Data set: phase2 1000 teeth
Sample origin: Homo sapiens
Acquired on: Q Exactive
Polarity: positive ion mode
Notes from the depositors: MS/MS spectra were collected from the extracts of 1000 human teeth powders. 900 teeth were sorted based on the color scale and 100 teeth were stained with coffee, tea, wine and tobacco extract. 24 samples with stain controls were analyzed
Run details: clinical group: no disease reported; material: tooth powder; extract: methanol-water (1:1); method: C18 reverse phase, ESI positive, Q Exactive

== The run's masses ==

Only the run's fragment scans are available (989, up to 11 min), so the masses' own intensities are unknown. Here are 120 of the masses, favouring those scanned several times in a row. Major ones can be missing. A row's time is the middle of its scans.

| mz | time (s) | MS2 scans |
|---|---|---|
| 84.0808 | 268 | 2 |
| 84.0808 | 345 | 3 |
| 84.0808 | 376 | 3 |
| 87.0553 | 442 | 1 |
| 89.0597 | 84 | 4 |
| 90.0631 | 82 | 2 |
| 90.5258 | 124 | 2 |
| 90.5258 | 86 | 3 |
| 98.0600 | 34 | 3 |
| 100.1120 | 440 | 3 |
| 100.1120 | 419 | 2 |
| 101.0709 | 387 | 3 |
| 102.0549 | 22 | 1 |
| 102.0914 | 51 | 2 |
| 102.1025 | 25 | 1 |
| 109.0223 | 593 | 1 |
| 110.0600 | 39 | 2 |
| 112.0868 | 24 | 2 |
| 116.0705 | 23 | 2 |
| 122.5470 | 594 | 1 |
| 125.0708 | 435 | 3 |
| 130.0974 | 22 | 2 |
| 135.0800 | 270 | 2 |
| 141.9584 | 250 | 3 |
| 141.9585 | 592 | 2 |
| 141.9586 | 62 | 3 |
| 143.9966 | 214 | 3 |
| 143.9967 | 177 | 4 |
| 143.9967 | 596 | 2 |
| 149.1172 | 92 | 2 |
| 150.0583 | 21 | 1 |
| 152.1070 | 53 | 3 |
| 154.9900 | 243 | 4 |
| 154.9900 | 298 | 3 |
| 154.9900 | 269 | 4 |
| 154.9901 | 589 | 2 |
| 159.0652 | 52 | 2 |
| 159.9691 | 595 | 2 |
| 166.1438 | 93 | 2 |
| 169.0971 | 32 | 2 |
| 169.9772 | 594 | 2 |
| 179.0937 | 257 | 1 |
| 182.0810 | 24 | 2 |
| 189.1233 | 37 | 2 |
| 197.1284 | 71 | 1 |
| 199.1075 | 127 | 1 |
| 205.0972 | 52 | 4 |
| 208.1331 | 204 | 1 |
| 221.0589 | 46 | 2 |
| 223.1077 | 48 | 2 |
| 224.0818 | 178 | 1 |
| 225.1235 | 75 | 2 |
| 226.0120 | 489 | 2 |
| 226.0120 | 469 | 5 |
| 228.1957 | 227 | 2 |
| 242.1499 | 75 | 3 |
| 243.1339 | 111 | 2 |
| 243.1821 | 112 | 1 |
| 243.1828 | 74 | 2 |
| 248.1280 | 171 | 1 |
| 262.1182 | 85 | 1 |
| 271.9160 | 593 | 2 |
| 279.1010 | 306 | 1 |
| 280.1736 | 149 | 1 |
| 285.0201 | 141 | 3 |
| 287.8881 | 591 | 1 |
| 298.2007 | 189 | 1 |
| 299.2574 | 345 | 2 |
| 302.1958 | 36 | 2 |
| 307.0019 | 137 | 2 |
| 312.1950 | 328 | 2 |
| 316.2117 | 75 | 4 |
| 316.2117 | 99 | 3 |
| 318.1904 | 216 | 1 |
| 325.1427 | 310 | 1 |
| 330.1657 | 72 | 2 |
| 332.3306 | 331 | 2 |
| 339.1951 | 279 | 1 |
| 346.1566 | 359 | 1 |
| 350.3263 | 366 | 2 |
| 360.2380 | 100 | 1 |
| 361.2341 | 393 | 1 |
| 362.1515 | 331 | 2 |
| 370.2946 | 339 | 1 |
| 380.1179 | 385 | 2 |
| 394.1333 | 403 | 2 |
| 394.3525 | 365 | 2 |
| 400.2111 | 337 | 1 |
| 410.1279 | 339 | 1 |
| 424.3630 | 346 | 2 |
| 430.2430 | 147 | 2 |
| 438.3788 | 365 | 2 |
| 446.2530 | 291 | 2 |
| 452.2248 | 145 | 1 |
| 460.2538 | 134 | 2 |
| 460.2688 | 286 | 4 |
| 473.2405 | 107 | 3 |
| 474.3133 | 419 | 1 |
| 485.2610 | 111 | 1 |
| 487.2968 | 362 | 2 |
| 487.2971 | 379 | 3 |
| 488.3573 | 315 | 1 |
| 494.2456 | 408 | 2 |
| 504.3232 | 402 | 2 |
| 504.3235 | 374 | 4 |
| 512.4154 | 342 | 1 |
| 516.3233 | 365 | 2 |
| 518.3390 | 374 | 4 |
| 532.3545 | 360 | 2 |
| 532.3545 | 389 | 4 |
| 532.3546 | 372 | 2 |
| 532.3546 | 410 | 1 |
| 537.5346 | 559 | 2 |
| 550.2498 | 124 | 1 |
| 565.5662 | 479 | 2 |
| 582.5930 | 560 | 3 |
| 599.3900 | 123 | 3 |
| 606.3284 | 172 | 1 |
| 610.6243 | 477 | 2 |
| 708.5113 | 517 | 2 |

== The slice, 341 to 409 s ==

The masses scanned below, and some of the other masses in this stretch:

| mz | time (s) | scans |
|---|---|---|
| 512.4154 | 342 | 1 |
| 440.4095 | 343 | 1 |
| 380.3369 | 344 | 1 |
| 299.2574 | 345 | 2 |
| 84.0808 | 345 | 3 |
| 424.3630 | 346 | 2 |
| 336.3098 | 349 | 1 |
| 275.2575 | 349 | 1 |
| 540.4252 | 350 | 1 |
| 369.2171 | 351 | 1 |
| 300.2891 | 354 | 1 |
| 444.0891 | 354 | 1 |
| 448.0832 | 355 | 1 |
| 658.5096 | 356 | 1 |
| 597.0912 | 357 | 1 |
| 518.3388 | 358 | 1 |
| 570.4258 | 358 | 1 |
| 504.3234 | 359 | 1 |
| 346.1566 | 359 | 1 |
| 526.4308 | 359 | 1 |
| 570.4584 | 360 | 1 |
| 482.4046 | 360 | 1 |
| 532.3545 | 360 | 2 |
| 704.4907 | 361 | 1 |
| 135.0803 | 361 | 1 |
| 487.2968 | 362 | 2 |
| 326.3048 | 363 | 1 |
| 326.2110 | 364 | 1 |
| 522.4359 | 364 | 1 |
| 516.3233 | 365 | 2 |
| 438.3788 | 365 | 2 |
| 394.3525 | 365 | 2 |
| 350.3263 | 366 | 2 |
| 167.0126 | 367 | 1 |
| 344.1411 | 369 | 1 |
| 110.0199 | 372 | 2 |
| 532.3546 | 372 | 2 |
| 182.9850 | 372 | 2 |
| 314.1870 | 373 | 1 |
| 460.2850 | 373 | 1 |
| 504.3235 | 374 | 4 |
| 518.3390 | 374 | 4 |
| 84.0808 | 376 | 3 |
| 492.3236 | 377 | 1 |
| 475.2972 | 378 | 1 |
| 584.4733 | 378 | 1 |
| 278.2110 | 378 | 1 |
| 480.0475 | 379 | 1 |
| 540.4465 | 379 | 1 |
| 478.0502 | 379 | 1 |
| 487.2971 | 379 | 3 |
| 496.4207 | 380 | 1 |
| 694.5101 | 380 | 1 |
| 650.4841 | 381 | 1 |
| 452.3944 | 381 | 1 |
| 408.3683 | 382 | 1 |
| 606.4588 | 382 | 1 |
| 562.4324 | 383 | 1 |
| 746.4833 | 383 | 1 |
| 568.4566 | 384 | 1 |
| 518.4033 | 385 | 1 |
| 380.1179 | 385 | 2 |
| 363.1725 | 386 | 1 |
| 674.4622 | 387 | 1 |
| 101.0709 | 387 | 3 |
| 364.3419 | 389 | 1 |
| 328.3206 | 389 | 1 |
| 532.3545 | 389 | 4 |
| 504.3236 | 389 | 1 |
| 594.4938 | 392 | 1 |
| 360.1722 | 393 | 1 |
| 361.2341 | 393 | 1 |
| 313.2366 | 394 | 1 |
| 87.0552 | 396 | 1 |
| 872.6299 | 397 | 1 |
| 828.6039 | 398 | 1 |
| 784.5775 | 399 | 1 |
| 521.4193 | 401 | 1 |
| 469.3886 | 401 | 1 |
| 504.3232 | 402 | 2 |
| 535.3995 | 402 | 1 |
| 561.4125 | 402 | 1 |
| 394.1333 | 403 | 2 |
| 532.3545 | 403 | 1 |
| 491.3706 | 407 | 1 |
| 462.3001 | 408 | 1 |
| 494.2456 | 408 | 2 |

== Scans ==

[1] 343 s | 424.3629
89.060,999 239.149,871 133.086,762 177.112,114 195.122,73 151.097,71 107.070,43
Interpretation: [M+NH4]+ of C22H46O6; probably Laureth-5, CCCCCCCCCCCCOCCOCCOCCOCCOCCO or a near isomer. Confidence 0.78.
Candidates for C22H46O6 [M+NH4]+, with the chance of each: Laureth-5, CCCCCCCCCCCCOCCOCCOCCOCCOCCO 0.49 | CCCCCCCCCCC(C)OCCOCCOCCOCCOCCO 0.17 | CCCCCCCCCC(CC)OCCOCCOCCOCCOCCO 0.09 | CCCCCCCC(CCCC)OCCOCCOCCOCCOCCO 0.04 | other 0.21
Annotated peaks: 107.070 = C4H11O3+ | 151.097 = C6H15O4+ | 195.122 = C8H19O5+ | 239.149 = C10H23O6+

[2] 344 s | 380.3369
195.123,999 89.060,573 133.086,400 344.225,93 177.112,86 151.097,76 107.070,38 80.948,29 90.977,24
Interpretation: [M+NH4]+ of C20H42O5; a weak lead is 3,6,9,12-Tetraoxatetracosan-1-ol, CCCCCCCCCCCCOCCOCCOCCOCCO or something close to it. Confidence 0.69. Likely class: Organooxygen compounds.
Annotated peaks: 151.097 = C6H15O4+ | 195.123 = C8H19O5+

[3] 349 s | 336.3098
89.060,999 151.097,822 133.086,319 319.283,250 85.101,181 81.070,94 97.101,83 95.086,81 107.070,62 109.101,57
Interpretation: [M+NH4]+ of C18H38O4; probably Triethylene Glycol Monododecyl Ether, CCCCCCCCCCCCOCCOCCOCCO or a near isomer. Confidence 0.77.
Annotated peaks: 81.070 = C6H9+ | 85.101 = C6H13+ | 95.086 = C7H11+ | 97.101 = C7H13+ | 107.070 = C4H11O3+ | 109.101 = C8H13+ | 151.097 = C6H15O4+

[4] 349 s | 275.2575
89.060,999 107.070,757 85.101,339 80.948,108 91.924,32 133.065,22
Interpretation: [M+H]+ of C16H34O3; probably 2-(2-dodecoxyethoxy)ethanol, CCCCCCCCCCCCOCCOCCO or a near isomer. Confidence 0.75.
Annotated peaks: 85.101 = C6H13+ | 107.070 = C4H11O3+

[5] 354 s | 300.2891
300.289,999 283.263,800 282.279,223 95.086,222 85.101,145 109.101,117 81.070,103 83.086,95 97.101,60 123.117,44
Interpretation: [M+H]+ of C18H37NO2; probably Palmitoylethanolamide, CCCCCCCCCCCCCCCC(=O)NCCO or a near isomer. Confidence 0.76.
Annotated peaks: 81.070 = C6H9+ | 83.086 = C6H11+ | 85.101 = C6H13+ | 95.086 = C7H11+ | 97.101 = C7H13+ | 109.101 = C8H13+ | 123.117 = C9H15+ | 282.279 = C18H36NO+ | 283.263 = C18H35O2+ | 300.289 = C18H38NO2+ (precursor)

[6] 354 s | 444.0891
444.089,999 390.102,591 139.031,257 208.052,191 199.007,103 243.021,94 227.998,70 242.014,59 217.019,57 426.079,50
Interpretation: No annotation.

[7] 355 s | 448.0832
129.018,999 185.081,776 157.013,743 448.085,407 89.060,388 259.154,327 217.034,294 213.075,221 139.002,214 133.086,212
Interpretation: Fragments with one fitting formula: 133.086 C6H13O3+, 89.060 C4H9O2+. Formula candidates: C16H22N3O8S2+, score 0.34.

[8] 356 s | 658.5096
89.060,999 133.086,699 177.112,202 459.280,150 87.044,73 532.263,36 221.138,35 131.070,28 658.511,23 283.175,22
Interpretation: Likely formula C33H68O11 ([M+NH4]+, ion C33H72NO11+). Confidence 0.78. Likely class: Organooxygen compounds.
Candidates for C33H68O11 [M+NH4]+, with the chance of each: C13-Alcohol-10-ethoxylate, CCCCCCCCCCCCCOCCOCCOCCOCCOCCOCCOCCOCCOCCOCCO 0.23 | CCCCCCCCCCCC(C)OCCOCCOCCOCCOCCOCCOCCOCCOCCOCCO 0.20 | CC(C)CCCCCCCCCCOCCOCCOCCOCCOCCOCCOCCOCCOCCOCCO 0.05 | other 0.52
Annotated peaks: 87.044 = C4H7O2+ | 89.060 = C4H9O2+ | 133.086 = C6H13O3+ | 177.112 = C8H17O4+ | 459.280 = C20H43O11+ | 658.511 = C33H72NO11+ (precursor)

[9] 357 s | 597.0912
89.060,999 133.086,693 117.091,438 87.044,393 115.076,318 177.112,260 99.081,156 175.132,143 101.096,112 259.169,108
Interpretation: Fragments with one fitting formula: 133.086 C6H13O3+, 117.091 C6H13O2+, 115.076 C6H11O2+, 101.096 C6H13O+, 99.081 C6H11O+, 89.060 C4H9O2+, 87.044 C4H7O2+. Formula candidates: C21H25O20+, score 0.45.

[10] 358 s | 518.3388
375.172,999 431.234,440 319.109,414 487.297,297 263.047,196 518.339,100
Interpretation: Precursor loses CH5N to 487.297. Formula candidates: C30H49NO4P+, score 0.37.

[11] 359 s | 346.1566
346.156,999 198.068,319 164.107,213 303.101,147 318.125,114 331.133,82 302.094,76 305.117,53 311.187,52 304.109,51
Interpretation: Likely formula C20H24ClNO2 ([M+H]+, ion C20H25ClNO2+). Confidence 0.81.
Candidates for C20H24ClNO2 [M+H]+, with the chance of each: CC1=CC(=O)C(C(C)C)=CC1=Nc1cc(C(C)C)c(O)c(Cl)c1C (in silico) 0.11 | other 0.89
Annotated peaks: 164.107 = C10H14NO+ | 198.068 = C10H13ClNO+ | 302.094 = C17H17ClNO2+ | 303.101 = C17H18ClNO2+• | 304.109 = C17H19ClNO2+ | 305.117 = C17H20ClNO2+• | 311.187 = C20H25NO2+• | 318.125 = C18H21ClNO2+ | 331.133 = C19H22ClNO2+• | 346.156 = C20H25ClNO2+ (precursor)

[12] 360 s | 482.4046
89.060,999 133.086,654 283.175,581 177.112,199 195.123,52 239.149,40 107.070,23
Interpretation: Likely formula C25H52O7 ([M+NH4]+, ion C25H56NO7+). Confidence 0.89. Likely class: Organooxygen compounds.
Candidates for C25H52O7 [M+NH4]+, with the chance of each: CCCCCCCCCCCCCOCCOCCOCCOCCOCCOCCO 0.27 | CCCCCCCCCCCC(C)OCCOCCOCCOCCOCCOCCO (in silico) 0.08 | other 0.65
Annotated peaks: 195.123 = C8H19O5+ | 283.175 = C12H27O7+

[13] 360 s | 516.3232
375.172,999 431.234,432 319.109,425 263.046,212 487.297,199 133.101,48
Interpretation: Best ion formula, uncertain: C32H42N3O3+. This scan alone may not settle the call. Confidence 0.52.
Annotated peaks: 133.101 = C10H13+ | 375.172 = C23H23N2O3+ | 431.234 = C27H31N2O3+ | 487.297 = C31H39N2O3+

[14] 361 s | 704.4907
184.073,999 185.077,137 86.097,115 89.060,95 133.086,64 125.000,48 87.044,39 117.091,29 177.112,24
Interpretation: Fragments with one fitting formula: 133.086 C6H13O3+, 89.060 C4H9O2+, 86.097 C5H12N+.

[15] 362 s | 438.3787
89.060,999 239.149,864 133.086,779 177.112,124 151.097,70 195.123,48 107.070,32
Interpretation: Likely formula C23H48O6 ([M+NH4]+, ion C23H52NO6+). Confidence 0.89. Likely class: Organooxygen compounds.
Candidates for C23H48O6 [M+NH4]+, with the chance of each: 2-[2-[2-[2-(2-tridecoxyethoxy)ethoxy]ethoxy]ethoxy]ethanol, CCCCCCCCCCCCCOCCOCCOCCOCCOCCO 0.20 | CCCCCCCCCCCC(C)OCCOCCOCCOCCOCCO (in silico) 0.11 | other 0.69
Annotated peaks: 151.097 = C6H15O4+ | 195.123 = C8H19O5+ | 239.149 = C10H23O6+

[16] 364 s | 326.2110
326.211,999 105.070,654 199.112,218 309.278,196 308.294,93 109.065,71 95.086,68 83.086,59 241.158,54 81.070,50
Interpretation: Best ion formula, uncertain: C21H28NO2+. Confidence 0.81.
Annotated peaks: 81.070 = C6H9+ | 83.086 = C6H11+ | 95.086 = C7H11+ | 105.070 = C8H9+ | 109.065 = C7H9O+ | 199.112 = C14H15O+ | 241.158 = C17H21O+ | 326.211 = C21H28NO2+ (precursor)

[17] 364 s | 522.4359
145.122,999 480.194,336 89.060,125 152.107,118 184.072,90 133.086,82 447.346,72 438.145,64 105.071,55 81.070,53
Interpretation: Likely formula C28H56O7 ([M+NH4]+, ion C28H60NO7+). This scan alone may not settle the call. Confidence 0.92.
Annotated peaks: 81.070 = C6H9+ | 105.071 = C8H9+ | 145.122 = C8H17O2+ | 152.107 = C9H14NO+

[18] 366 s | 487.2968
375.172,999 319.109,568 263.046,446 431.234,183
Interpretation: [M+H]+ of C29H43O4P; best candidate, uncertain: CC(C)(C)c1cc2c(c(C(C)(C)C)c1)OP(=O)(O)Oc1c(cc(C(C)(C)C)cc1C(C)(C)C)C2. Confidence 0.54.
Candidates for C29H43O4P [M+H]+, with the chance of each: CC(C)(C)c1cc2c(c(C(C)(C)C)c1)OP(=O)(O)Oc1c(cc(C(C)(C)C)cc1C(C)(C)C)C2 0.54 | CC(C)(C)c1ccc2c(C(C)(C)C)c1Cc1c(C(C)(C)C)ccc(c1C(C)(C)C)OP(=O)(O)O2 0.04 | COP1(=O)Oc2c(cc(C(C)(C)C)cc2C(C)(C)C)-c2cc(C(C)(C)C)cc(C(C)(C)C)c2O1 0.04 | CC(C)(C)c1cc2c(c(C(C)(C)C)c1)Cc1c(cc(C(C)(C)C)cc1C(C)(C)C)OP(=O)(O)O2 0.04 | other 0.34
Annotated peaks: 263.046 = C13H12O4P+ | 319.109 = C17H20O4P+ | 375.172 = C21H28O4P+ | 431.234 = C25H36O4P+

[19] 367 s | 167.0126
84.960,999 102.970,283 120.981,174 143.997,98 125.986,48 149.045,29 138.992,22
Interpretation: Likely inorganic or metal-containing ion. Confidence 0.80.

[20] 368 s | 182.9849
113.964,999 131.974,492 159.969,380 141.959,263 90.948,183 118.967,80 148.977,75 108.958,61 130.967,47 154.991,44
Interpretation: Likely inorganic or metal-containing ion. Confidence 0.80.

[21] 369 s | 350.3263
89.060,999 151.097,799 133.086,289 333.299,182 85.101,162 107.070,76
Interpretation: [M+NH4]+ of C19H40O4; a weak lead is 2-[2-(2-tridecoxyethoxy)ethoxy]ethanol, CCCCCCCCCCCCCOCCOCCOCCO or something close to it. Confidence 0.58.
Annotated peaks: 85.101 = C6H13+ | 107.070 = C4H11O3+ | 151.097 = C6H15O4+ | 333.299 = C19H41O4+

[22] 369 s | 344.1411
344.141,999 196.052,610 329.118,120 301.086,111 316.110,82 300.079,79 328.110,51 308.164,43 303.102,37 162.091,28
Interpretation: Best ion formula, uncertain: C20H23ClNO2+. This ion alone may not settle the call. Confidence 0.64.
Annotated peaks: 162.091 = C10H12NO+ | 196.052 = C10H11ClNO+ | 300.079 = C17H15ClNO2+ | 301.086 = C17H16ClNO2+• | 308.164 = C20H22NO2+ | 316.110 = C18H19ClNO2+ | 328.110 = C19H19ClNO2+ | 329.118 = C19H20ClNO2+• | 344.141 = C20H23ClNO2+ (precursor)

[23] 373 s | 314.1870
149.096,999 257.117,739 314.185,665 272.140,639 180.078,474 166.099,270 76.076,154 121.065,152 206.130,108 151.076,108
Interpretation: Precursor loses C3H6 to 272.140. Fragments with one fitting formula: 149.096 C10H13O+, 121.065 C8H9O+, 76.076 C3H10NO+.

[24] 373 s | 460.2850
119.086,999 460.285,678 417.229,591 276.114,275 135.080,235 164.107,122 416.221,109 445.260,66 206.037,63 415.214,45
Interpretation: Formula candidates: C30H38NO3+, score 0.74. If right, neutral C30H37NO3, [M+H]+. Assuming C30H38NO3+: fragments: 416.221 C27H30NO3+, 164.107 C10H14NO+, 135.080 C9H11O+, 119.086 C9H11+.

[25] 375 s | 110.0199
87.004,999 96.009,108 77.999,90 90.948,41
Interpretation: Likely inorganic or metal-containing ion. Confidence 0.92.

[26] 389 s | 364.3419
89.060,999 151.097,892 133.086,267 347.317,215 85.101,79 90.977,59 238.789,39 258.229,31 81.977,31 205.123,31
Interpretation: [M+NH4]+ of C20H42O4; a weak lead is 2-[2-(2-tetradecoxyethoxy)ethoxy]ethanol, CCCCCCCCCCCCCCOCCOCCOCCO or something close to it. Confidence 0.60.
Annotated peaks: 85.101 = C6H13+ | 151.097 = C6H15O4+ | 347.317 = C20H43O4+

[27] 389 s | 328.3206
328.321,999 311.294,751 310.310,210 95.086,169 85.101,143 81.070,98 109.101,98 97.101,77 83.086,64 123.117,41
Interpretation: [M+H]+ of C20H41NO2; probably NAE 18:0, CCCCCCCCCCCCCCCCCC(=O)NCCO or a near isomer. Confidence 0.82. Likely class: Organonitrogen compounds.
Annotated peaks: 81.070 = C6H9+ | 83.086 = C6H11+ | 85.101 = C6H13+ | 95.086 = C7H11+ | 97.101 = C7H13+ | 109.101 = C8H13+ | 123.117 = C9H15+ | 310.310 = C20H40NO+ | 311.294 = C20H39O2+ | 328.321 = C20H42NO2+ (precursor)

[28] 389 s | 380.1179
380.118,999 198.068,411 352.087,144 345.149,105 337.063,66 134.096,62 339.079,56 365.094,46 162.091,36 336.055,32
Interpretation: Precursor loses C2H4 to 352.087. Fragments with one fitting formula: 134.096 C9H12N+. Formula candidates: C20H24Cl2NO2+, score 0.45.

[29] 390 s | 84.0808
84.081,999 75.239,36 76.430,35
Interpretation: The ion is C5H10N+. This scan alone may not settle the call.

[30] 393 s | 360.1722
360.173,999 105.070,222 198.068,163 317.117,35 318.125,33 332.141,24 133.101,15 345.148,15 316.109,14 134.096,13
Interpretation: Precursor loses C2H4 to 332.141, C3H6 to 318.125. Formula candidates: C20H27NO3P+, score 0.54; C21H27ClNO2+, score 0.39. If right, neutral C20H26NO3P, [M+H]+. Assuming C20H27NO3P+: peaks explained: 332.141 C18H23NO3P+, 318.125 C17H21NO3P+, 316.109 C17H19NO3P+, 134.096 C9H12N+, 133.101 C10H13+, 105.070 C8H9+.

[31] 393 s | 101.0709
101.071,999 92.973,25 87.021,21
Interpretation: The ion is C4H9N2O+. This scan alone may not settle the call.

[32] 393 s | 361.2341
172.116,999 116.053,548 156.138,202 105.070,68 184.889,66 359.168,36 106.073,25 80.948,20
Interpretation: Best ion formula, uncertain: C18H37N2OS2+. Confidence 0.57.
Candidates for C18H36N2OS2 [M+H]+, with the chance of each: CCCCN(CCCC)C(=S)OC(=S)N(CCCC)CCCC (in silico) 0.14 | other 0.86
Annotated peaks: 105.070 = C8H9+ | 116.053 = C5H10NS+ | 156.138 = C9H18NO+ | 172.116 = C9H18NS+

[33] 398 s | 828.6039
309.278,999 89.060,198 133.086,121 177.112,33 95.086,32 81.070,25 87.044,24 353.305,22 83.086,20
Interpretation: [M+NH4]+ of C42H82O14; a weak lead is CCCCCCCCC=CCCCCCCCC(=O)OCCOCCOCCOCCOCCOCCOCCOCCOCCOCCOCCOCCO or something close to it. Confidence 0.68.
Annotated peaks: 89.060 = C4H9O2+ | 133.086 = C6H13O3+ | 309.278 = C20H37O2+

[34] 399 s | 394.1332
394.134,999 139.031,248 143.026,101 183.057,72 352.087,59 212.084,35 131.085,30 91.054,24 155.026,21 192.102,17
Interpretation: Precursor loses C3H6 to 352.087. Fragments with one fitting formula: 131.085 C10H11+, 91.054 C7H7+. Formula candidates: C21H26Cl2NO2+, score 0.28.

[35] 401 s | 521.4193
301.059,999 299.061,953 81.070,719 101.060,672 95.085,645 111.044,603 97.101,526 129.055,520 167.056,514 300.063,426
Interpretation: Fragments with one fitting formula: 129.055 C6H9O3+, 111.044 C6H7O2+, 101.060 C5H9O2+, 97.101 C7H13+, 95.085 C7H11+, 81.070 C6H9+.

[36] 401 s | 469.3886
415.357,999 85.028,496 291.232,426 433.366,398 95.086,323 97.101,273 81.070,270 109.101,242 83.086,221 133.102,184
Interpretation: Best ion formula, uncertain: C28H53O5+. This scan alone may not settle the call. Confidence 0.72.
Annotated peaks: 81.070 = C6H9+ | 83.086 = C6H11+ | 85.028 = C4H5O2+ | 95.086 = C7H11+ | 97.101 = C7H13+ | 109.101 = C8H13+ | 133.102 = C10H13+ | 415.357 = C28H47O2+ | 433.366 = C28H49O3+

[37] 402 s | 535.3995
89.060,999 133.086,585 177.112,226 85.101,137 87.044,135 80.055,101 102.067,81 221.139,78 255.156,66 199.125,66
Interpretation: Best ion formula, uncertain: C30H56NaO6+. This scan alone may not settle the call. Confidence 0.71.
Annotated peaks: 85.101 = C6H13+ | 87.044 = C4H7O2+ | 255.156 = C12H24NaO4+

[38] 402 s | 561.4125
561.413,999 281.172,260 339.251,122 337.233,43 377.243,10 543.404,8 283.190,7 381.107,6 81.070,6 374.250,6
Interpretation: Likely formula C32H58O6 ([M+Na]+, ion C32H58NaO6+). This ion alone may not settle the call. Confidence 0.79.
Annotated peaks: 281.172 = C14H26NaO4+ | 337.233 = C18H34NaO4+ | 339.251 = C18H36NaO4+ | 561.413 = C32H58NaO6+ (precursor)

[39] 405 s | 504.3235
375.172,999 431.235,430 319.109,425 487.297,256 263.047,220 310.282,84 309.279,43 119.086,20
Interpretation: [M+NH4]+ of C29H43O4P; best candidate, uncertain: CC(C)(C)c1cc2c(c(C(C)(C)C)c1)OP(=O)(O)Oc1c(cc(C(C)(C)C)cc1C(C)(C)C)C2. Confidence 0.63.
Candidates for C29H43O4P [M+NH4]+, with the chance of each: CC(C)(C)c1cc2c(c(C(C)(C)C)c1)OP(=O)(O)Oc1c(cc(C(C)(C)C)cc1C(C)(C)C)C2 0.63 | other 0.37
Annotated peaks: 263.047 = C13H12O4P+ | 319.109 = C17H20O4P+ | 375.172 = C21H28O4P+ | 431.235 = C25H36O4P+ | 487.297 = C29H44O4P+

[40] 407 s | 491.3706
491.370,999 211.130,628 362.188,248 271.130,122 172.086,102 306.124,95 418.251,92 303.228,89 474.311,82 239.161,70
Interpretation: Best ion formula, uncertain: C28H52NaO5+. This scan alone may not settle the call. Confidence 0.69.
Annotated peaks: 211.130 = C10H20NaO3+ | 239.161 = C12H24NaO3+ | 303.228 = C18H32NaO2+ | 491.370 = C28H52NaO5+ (precursor)

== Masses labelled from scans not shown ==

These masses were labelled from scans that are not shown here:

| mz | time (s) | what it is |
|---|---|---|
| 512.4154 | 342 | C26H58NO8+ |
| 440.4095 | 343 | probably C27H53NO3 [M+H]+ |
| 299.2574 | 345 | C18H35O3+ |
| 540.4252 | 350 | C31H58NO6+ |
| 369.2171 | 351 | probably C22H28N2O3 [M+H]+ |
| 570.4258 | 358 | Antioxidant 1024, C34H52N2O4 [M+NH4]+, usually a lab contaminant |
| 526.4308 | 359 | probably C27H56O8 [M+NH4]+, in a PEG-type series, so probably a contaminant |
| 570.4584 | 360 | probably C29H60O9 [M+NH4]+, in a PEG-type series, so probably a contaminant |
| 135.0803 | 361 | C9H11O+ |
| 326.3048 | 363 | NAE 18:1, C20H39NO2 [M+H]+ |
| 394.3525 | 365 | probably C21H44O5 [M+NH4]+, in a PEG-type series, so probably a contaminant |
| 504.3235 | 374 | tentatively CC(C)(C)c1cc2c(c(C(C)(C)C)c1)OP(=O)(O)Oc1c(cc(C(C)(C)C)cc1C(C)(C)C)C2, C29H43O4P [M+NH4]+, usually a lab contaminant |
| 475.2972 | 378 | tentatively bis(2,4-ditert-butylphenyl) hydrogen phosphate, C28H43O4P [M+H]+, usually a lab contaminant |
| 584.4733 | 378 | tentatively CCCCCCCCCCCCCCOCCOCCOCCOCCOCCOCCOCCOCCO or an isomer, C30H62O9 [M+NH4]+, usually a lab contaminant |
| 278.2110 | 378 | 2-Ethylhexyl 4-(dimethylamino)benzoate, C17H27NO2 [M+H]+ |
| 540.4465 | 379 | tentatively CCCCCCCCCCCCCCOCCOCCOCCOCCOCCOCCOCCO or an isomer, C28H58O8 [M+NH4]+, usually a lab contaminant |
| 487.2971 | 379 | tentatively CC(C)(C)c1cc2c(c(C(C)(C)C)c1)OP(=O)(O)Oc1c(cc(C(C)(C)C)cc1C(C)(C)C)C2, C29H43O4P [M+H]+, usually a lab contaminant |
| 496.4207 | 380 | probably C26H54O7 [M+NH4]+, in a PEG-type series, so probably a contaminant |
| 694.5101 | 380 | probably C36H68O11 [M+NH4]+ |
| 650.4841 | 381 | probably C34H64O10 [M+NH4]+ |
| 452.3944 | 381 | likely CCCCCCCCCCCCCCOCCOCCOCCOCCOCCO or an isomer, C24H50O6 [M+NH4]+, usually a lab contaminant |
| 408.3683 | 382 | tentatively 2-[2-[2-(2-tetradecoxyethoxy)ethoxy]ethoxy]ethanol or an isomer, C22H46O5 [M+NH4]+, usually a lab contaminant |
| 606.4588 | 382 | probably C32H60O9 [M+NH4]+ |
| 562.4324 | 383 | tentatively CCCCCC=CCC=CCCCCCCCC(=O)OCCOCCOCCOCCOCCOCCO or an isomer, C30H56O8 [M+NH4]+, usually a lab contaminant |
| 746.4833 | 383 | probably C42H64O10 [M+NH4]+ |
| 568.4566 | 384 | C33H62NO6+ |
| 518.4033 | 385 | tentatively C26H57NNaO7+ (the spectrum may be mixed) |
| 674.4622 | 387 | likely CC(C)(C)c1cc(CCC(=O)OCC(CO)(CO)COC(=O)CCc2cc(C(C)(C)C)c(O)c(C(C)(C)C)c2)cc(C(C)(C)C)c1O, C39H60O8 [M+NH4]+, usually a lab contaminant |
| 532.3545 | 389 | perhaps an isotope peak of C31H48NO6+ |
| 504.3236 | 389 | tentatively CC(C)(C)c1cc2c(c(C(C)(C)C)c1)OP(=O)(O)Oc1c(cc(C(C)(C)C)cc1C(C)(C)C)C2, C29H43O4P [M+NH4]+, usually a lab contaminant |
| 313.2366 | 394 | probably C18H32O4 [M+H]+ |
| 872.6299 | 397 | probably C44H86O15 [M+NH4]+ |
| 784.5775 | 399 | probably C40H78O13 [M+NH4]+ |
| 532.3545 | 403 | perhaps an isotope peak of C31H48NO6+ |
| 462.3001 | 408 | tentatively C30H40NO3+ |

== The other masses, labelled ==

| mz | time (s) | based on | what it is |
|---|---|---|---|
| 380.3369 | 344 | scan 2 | tentatively 3,6,9,12-Tetraoxatetracosan-1-ol or an isomer, C20H42O5 [M+NH4]+, usually a lab contaminant |
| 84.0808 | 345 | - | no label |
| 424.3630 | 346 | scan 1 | likely Laureth-5 or an isomer, C22H46O6 [M+NH4]+, usually a lab contaminant |
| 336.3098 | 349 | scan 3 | likely Triethylene Glycol Monododecyl Ether or an isomer, C18H38O4 [M+NH4]+, usually a lab contaminant |
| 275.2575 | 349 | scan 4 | likely 2-(2-dodecoxyethoxy)ethanol or an isomer, C16H34O3 [M+H]+, usually a lab contaminant |
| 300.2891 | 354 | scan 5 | likely Palmitoylethanolamide or an isomer, C18H37NO2 [M+H]+ |
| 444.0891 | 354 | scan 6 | no label |
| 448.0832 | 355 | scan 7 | no label |
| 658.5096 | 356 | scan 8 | probably C33H68O11 [M+NH4]+ |
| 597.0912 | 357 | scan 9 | no label |
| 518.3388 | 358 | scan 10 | no label |
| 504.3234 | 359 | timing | probably [M+NH4]+ of the molecule that gives 487.2968 (C29H43O4P), usually a lab contaminant |
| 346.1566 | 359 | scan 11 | probably C20H24ClNO2 [M+H]+ |
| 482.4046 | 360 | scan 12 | probably C25H52O7 [M+NH4]+, in a PEG-type series, so probably a contaminant |
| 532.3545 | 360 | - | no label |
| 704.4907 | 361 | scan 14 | no label |
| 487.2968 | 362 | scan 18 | tentatively CC(C)(C)c1cc2c(c(C(C)(C)C)c1)OP(=O)(O)Oc1c(cc(C(C)(C)C)cc1C(C)(C)C)C2, C29H43O4P [M+H]+, usually a lab contaminant |
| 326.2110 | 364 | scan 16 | tentatively C21H28NO2+ |
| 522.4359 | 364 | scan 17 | probably C28H56O7 [M+NH4]+ |
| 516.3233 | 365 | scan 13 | tentatively C32H42N3O3+ |
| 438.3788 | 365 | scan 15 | probably C23H48O6 [M+NH4]+, in a PEG-type series, so probably a contaminant |
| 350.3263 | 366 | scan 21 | tentatively 2-[2-(2-tridecoxyethoxy)ethoxy]ethanol or an isomer, C19H40O4 [M+NH4]+, usually a lab contaminant |
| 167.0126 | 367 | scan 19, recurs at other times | probably an inorganic or metal-containing ion (perhaps background, or a peak's tail) |
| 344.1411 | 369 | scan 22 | tentatively C20H23ClNO2+ |
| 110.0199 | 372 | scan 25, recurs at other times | probably an inorganic or metal-containing ion (perhaps background, or a peak's tail) |
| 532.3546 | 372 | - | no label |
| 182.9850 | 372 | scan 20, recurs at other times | probably an inorganic or metal-containing ion (perhaps background, or a peak's tail) |
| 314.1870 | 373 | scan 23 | no label |
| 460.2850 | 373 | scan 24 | no label |
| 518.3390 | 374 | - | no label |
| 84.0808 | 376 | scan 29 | probably C5H10N+ |
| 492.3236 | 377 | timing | probably [M+NH4]+ of the molecule that gives 475.2972 (C28H43O4P), usually a lab contaminant |
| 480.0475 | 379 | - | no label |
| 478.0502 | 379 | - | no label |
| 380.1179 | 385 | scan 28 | no label |
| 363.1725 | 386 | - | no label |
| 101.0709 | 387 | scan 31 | probably C4H9N2O+ |
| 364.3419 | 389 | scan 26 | tentatively 2-[2-(2-tetradecoxyethoxy)ethoxy]ethanol or an isomer, C20H42O4 [M+NH4]+, usually a lab contaminant |
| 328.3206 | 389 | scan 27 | likely NAE 18:0 or an isomer, C20H41NO2 [M+H]+ |
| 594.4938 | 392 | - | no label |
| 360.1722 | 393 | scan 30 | no label |
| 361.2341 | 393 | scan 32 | tentatively C18H37N2OS2+ |
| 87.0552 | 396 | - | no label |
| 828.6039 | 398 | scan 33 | tentatively CCCCCCCCC=CCCCCCCCC(=O)OCCOCCOCCOCCOCCOCCOCCOCCOCCOCCOCCOCCO or an isomer, C42H82O14 [M+NH4]+, usually a lab contaminant |
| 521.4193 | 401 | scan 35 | no label |
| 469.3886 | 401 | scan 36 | tentatively C28H53O5+ |
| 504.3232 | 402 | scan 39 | tentatively CC(C)(C)c1cc2c(c(C(C)(C)C)c1)OP(=O)(O)Oc1c(cc(C(C)(C)C)cc1C(C)(C)C)C2, C29H43O4P [M+NH4]+, usually a lab contaminant |
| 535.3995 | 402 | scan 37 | tentatively C30H56NaO6+ |
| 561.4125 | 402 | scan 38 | probably C32H58O6 [M+Na]+ |
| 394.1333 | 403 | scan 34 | no label |
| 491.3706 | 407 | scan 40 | tentatively C28H52NaO5+ |
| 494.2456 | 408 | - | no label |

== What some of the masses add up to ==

- At 362 s, 2 masses probably come from one molecule, tentatively CC(C)(C)c1cc2c(c(C(C)(C)C)c1)OP(=O)(O)Oc1c(cc(C(C)(C)C)cc1C(C)(C)C)C2 (C29H43O4P), usually a lab contaminant: 487.2968 [M+H]+ and 504.3234 [M+NH4]+.
- At 378 s, 2 masses probably come from one molecule, tentatively bis(2,4-ditert-butylphenyl) hydrogen phosphate (C28H43O4P), usually a lab contaminant: 475.2972 [M+H]+ and 492.3236 [M+NH4]+.